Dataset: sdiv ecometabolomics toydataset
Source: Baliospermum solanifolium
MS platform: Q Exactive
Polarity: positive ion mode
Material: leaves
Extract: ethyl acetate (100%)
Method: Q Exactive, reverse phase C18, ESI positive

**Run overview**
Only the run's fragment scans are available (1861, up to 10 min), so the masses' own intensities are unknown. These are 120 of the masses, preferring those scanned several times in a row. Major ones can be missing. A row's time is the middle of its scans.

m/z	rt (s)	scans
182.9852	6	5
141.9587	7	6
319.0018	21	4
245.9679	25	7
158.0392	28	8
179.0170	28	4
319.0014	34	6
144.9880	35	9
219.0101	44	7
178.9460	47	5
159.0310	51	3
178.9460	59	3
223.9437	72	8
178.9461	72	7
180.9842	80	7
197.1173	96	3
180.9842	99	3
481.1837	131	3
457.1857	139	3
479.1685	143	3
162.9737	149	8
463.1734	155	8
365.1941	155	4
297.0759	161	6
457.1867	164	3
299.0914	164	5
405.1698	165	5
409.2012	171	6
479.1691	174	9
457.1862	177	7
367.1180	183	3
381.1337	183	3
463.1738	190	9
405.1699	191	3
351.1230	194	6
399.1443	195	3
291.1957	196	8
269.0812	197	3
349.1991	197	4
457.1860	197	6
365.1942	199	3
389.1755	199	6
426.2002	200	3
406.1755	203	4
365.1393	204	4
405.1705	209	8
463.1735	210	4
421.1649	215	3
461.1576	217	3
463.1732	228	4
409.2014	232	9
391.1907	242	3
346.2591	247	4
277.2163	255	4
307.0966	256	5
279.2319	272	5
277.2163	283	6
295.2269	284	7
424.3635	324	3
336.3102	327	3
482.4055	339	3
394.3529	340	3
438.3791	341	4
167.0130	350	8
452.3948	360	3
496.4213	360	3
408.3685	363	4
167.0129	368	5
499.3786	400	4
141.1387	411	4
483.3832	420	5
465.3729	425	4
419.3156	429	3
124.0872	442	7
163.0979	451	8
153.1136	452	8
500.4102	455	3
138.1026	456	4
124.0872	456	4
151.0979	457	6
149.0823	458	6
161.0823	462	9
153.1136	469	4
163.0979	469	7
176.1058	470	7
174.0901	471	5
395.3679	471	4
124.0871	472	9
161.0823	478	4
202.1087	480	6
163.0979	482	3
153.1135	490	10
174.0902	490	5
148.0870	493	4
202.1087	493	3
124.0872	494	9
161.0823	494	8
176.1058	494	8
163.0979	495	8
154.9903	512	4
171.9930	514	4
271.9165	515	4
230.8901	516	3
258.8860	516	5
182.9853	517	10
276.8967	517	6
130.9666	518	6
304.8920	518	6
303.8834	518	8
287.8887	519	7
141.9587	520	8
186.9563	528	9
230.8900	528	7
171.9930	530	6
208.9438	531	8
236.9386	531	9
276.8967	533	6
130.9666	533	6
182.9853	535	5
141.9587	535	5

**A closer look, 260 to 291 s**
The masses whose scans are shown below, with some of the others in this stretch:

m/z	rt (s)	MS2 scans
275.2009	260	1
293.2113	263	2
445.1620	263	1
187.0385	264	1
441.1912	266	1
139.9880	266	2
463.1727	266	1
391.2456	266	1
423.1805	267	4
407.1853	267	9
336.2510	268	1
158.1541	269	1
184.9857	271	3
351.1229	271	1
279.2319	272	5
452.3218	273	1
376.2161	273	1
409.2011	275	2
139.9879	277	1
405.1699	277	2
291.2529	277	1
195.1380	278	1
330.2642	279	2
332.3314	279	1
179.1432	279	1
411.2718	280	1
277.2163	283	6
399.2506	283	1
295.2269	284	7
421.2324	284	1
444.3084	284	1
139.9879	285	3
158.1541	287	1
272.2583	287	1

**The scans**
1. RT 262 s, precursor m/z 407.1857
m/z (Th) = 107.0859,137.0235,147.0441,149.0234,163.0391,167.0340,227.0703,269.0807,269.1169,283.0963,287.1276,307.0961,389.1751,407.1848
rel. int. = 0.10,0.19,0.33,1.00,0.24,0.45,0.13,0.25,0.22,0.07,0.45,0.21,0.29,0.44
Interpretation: Ion formula C25H27O5+; adduct and structure open. Confidence 1.00.

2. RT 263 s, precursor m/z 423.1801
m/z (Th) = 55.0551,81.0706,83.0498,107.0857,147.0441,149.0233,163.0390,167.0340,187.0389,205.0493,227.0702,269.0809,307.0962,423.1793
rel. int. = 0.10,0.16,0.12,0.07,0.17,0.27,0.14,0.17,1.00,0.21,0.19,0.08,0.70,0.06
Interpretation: C25H27O6+; most likely C25H26O6 as [M+H]+. No structure assigned. This scan alone may not settle the call. Confidence 0.92.

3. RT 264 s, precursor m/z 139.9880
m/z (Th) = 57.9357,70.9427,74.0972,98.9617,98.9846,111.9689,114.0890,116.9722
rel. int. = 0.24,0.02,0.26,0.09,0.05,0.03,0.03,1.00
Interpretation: Likely inorganic or metal-containing ion. Confidence 0.80.

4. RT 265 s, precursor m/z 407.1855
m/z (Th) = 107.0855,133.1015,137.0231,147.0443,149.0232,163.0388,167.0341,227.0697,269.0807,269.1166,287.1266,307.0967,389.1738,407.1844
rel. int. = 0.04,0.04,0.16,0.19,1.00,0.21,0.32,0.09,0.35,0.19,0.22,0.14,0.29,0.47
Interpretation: Peaks explained: 167.0341 C8H7O4+, 163.0388 C9H7O3+, 149.0232 C8H5O3+, 147.0443 C9H7O2+. Ion formula C25H27O5+; adduct and structure open. Confidence 1.00.

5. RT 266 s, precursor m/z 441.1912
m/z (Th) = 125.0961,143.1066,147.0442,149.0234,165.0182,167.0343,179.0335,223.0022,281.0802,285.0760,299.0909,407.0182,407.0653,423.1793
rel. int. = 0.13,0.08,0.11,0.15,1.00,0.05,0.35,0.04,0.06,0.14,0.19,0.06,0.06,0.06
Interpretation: Ion formula C25H29O7+; adduct and structure open. Confidence 0.99.

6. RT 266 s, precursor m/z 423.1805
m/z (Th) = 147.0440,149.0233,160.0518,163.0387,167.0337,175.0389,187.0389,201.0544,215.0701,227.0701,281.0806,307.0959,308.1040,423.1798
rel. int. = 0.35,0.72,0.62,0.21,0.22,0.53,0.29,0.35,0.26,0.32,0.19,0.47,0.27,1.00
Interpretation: Assigned ions: 175.0389 C10H7O3+, 149.0233 C8H5O3+, 147.0440 C9H7O2+. C25H27O6+; most likely C25H26O6 as [M+H]+. No structure assigned. Confidence 0.99.

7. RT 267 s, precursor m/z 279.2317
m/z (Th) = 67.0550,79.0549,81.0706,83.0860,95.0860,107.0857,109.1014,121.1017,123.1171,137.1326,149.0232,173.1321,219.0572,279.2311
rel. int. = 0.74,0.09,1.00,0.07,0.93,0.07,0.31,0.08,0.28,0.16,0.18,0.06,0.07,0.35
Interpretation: Ion formula C18H31O2+; adduct and structure open. Confidence 1.00. Class: Fatty Acyls.

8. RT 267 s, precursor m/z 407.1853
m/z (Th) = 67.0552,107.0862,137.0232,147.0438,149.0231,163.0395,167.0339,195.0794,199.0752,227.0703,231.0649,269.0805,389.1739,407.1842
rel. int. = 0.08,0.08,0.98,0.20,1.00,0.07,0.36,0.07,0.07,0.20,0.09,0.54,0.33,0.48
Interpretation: Ion formula C25H27O5+; adduct and structure open. Confidence 0.99.

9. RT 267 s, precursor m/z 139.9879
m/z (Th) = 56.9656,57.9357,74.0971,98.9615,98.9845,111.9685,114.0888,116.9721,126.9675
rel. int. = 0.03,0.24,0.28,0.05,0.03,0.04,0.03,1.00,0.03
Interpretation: Likely inorganic or metal-containing ion. Confidence 0.80.

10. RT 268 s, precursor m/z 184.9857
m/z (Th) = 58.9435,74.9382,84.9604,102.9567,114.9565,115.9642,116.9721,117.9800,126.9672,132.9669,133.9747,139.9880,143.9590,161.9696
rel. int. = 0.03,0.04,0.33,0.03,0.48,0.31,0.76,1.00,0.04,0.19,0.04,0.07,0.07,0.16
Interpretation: Likely inorganic or metal-containing ion. Confidence 0.80.

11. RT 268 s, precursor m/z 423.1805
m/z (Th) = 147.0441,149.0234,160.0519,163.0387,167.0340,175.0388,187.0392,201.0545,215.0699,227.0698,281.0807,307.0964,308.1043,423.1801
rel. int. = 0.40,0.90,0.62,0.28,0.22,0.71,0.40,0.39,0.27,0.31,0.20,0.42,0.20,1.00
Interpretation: C25H27O6+; most likely C25H26O6 as [M+H]+. No structure assigned. Confidence 0.99.

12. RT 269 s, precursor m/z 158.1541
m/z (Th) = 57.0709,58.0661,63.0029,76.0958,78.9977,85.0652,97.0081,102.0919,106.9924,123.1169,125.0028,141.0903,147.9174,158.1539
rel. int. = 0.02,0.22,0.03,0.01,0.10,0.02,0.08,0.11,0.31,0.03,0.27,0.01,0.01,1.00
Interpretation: Neutral losses: C4H8 to 102.0919. Ion formula probably C9H20NO+. This spectrum alone may not be enough to confirm it.

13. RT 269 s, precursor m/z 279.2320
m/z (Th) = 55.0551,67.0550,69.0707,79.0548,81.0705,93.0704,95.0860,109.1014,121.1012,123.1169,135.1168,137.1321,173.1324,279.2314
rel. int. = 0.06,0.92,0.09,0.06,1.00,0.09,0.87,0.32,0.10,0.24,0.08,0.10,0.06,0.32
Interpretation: Ion formula C18H31O2+; adduct and structure open. Confidence 1.00. Class: Fatty Acyls.

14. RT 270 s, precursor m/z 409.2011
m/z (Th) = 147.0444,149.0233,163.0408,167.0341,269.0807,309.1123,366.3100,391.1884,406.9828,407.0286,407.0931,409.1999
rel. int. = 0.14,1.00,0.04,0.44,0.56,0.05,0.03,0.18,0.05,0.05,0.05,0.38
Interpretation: Assigned ions: 309.1123 C19H17O4+, 269.0807 C16H13O4+, 167.0341 C8H7O4+, 149.0233 C8H5O3+, 147.0444 C9H7O2+. C25H29O5+; most likely C25H28O5 as [M+H]+. No structure assigned. Confidence 0.95.

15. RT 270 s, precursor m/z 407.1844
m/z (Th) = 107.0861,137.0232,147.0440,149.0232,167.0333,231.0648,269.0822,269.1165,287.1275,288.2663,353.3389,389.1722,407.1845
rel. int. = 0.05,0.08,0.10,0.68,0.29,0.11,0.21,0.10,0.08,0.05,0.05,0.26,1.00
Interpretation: Ion formula C25H27O5+; adduct and structure open. Confidence 1.00.

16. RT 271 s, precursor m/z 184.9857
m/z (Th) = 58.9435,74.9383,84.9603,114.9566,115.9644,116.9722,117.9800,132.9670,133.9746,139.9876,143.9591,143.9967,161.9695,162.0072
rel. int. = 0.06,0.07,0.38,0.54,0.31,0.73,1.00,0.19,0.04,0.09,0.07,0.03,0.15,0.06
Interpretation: Likely inorganic or metal-containing ion. Confidence 0.80.

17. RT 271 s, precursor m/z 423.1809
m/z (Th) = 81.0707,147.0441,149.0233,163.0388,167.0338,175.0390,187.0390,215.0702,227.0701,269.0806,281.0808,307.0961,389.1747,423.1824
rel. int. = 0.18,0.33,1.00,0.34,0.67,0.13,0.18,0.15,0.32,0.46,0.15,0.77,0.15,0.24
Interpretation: Fragments: 227.0701 C14H11O3+, 167.0338 C8H7O4+, 163.0388 C9H7O3+, 149.0233 C8H5O3+, 147.0441 C9H7O2+, 81.0707 C6H9+. C25H27O6+; most likely C25H26O6 as [M+H]+. No structure assigned. Confidence 0.81.

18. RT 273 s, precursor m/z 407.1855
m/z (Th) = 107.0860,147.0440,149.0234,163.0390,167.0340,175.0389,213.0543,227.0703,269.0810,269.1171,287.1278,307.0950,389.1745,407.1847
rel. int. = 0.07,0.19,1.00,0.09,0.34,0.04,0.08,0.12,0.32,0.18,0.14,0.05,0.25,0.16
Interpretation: Ion formula C25H27O5+; adduct and structure open. Confidence 1.00.

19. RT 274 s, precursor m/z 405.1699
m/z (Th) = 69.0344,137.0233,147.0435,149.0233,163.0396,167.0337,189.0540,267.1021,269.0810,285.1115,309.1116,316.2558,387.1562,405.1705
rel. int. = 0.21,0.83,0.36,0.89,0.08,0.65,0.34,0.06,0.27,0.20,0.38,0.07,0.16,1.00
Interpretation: Ion formula C25H25O5+; adduct and structure open. Confidence 0.99.

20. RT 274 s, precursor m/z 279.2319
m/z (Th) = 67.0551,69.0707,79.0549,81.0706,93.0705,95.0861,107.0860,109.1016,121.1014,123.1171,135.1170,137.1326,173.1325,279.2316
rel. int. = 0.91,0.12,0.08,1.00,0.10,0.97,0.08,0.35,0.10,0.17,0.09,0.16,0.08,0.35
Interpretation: Ion formula C18H31O2+; adduct and structure open. Confidence 1.00. Class: Fatty Acyls.

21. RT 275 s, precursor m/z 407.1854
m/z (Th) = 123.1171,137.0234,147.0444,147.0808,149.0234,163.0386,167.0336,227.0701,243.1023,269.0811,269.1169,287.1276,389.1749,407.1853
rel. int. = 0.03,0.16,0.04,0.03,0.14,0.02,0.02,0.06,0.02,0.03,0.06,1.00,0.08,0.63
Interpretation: Ion formula C25H27O5+; adduct and structure open.

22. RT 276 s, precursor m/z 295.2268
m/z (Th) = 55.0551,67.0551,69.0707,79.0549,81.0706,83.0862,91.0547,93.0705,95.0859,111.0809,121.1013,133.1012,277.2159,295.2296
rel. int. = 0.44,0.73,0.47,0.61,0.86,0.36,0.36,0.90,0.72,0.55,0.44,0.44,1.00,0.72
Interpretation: Neutral losses: H2O to 277.2159. Fragments with one fitting formula: 111.0809 C7H11O+, 95.0859 C7H11+, 93.0705 C7H9+, 81.0706 C6H9+, 79.0549 C6H7+.

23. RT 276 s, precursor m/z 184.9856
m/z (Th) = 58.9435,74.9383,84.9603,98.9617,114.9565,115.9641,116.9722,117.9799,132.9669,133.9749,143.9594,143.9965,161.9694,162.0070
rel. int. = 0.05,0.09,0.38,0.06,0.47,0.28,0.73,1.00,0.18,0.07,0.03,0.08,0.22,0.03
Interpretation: Likely inorganic or metal-containing ion. Confidence 0.80.

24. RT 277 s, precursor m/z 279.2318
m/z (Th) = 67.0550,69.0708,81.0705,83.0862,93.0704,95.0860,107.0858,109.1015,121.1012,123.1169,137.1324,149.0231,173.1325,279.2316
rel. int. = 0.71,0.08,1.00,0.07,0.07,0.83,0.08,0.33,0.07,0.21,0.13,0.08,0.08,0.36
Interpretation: Ion formula C18H31O2+; adduct and structure open. Confidence 1.00. Class: Fatty Acyls.

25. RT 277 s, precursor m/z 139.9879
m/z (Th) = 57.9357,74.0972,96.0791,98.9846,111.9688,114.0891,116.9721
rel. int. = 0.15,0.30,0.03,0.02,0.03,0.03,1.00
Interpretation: Likely inorganic or metal-containing ion. Confidence 0.80.

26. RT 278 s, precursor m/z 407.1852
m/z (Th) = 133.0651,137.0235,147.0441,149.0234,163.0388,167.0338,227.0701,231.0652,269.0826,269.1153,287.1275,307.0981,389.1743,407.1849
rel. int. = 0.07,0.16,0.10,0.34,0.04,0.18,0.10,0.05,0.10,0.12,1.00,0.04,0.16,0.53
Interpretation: Fragment formulas: 167.0338 C8H7O4+, 149.0234 C8H5O3+, 137.0235 C7H5O3+. Ion formula C25H27O5+; adduct and structure open.

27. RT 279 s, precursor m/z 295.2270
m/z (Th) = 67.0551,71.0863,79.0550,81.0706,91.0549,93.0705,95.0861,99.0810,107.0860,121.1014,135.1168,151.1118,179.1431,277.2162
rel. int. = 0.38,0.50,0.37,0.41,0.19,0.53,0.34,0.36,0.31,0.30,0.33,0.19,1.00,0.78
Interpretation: Assigned ions: 277.2162 C18H29O2+, 179.1431 C12H19O+, 93.0705 C7H9+. Ion formula C18H31O3+; adduct and structure open. Confidence 1.00. Class: Fatty Acyls.

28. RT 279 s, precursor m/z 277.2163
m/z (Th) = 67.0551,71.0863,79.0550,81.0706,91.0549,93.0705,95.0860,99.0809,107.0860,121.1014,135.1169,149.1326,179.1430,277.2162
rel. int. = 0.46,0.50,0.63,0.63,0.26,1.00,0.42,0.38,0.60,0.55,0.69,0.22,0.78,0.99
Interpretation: Ion formula C18H29O2+; adduct and structure open. Confidence 1.00.

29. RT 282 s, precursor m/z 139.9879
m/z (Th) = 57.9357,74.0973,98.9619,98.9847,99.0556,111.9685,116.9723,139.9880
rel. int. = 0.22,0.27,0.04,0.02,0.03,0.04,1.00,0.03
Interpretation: Likely inorganic or metal-containing ion. Confidence 0.80.

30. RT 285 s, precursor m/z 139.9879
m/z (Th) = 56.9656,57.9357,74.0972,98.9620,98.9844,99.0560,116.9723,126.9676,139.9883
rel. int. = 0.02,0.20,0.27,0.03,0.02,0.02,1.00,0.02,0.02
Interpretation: Likely inorganic or metal-containing ion. This scan alone may not settle the call. Confidence 0.78.

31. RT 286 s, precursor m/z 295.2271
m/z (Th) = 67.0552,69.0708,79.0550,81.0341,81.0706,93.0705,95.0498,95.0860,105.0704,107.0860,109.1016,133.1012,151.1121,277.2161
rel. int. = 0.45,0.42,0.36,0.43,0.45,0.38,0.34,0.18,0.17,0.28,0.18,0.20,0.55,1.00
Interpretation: Ion formula C18H31O3+; adduct and structure open. Confidence 1.00. Class: Fatty Acyls.

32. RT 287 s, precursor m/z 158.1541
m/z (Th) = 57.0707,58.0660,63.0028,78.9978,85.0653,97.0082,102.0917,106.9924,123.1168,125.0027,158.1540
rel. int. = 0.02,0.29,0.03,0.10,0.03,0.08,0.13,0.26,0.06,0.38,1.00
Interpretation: Neutral losses: H2O + NH3 to 123.1168, C4H8 to 102.0917. Ion formula probably C9H20NO+. This spectrum alone may not be enough to confirm it.

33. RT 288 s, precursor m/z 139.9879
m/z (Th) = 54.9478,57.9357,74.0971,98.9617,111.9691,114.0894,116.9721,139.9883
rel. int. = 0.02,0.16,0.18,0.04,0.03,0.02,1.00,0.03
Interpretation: Likely inorganic or metal-containing ion. Confidence 0.80.

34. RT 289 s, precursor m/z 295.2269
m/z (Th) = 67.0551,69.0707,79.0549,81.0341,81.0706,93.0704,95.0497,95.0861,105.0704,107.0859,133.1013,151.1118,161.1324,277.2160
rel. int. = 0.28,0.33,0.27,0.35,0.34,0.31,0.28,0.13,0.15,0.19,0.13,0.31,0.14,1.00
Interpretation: Neutral losses: H2O to 277.2160. Ion formula C18H31O3+; adduct and structure open. Confidence 1.00. Class: Fatty Acyls.

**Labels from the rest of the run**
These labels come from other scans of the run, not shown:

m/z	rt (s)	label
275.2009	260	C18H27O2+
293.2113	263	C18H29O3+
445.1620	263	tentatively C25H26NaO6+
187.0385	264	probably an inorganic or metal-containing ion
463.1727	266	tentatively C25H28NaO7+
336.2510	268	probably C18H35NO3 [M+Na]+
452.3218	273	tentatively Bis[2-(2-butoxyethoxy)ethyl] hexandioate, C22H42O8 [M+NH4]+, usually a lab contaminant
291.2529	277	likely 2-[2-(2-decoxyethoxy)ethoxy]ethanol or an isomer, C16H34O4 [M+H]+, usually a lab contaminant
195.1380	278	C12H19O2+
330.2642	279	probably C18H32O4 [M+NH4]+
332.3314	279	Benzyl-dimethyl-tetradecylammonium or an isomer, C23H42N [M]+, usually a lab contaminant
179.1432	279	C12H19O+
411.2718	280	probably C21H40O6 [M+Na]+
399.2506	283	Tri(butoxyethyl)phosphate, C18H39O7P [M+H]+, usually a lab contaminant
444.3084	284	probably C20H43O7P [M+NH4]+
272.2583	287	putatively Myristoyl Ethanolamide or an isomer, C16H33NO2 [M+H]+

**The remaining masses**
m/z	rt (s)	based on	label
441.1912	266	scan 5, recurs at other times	C25H29O7+ (perhaps background, or a peak's tail)
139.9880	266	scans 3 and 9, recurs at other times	probably an inorganic or metal-containing ion (perhaps background, or a peak's tail)
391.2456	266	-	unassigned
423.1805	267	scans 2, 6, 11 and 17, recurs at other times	probably C25H26O6 [M+H]+ (perhaps background, or a peak's tail)
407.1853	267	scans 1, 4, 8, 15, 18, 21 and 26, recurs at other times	C25H27O5+ (perhaps background, or a peak's tail)
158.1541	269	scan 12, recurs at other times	tentatively C9H20NO+ (perhaps background, or a peak's tail)
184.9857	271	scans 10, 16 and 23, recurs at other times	probably an inorganic or metal-containing ion (perhaps background, or a peak's tail)
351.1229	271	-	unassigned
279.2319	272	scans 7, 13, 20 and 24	C18H31O2+
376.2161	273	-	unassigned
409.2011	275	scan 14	probably C25H28O5 [M+H]+
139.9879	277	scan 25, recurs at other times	probably an inorganic or metal-containing ion (perhaps background, or a peak's tail)
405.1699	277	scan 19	C25H25O5+
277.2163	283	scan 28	C18H29O2+
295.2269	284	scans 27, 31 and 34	C18H31O3+
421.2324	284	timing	probably [M+Na]+ of the molecule that gives 399.2506 (Tri(butoxyethyl)phosphate), usually a lab contaminant
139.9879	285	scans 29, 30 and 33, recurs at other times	probably an inorganic or metal-containing ion (perhaps background, or a peak's tail)
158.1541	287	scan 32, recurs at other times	tentatively C9H20NO+ (perhaps background, or a peak's tail)

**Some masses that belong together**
- At 283 s, 2 masses probably come from one molecule, Tri(butoxyethyl)phosphate (C18H39O7P), usually a lab contaminant: 399.2506 [M+H]+ and 421.2324 [M+Na]+.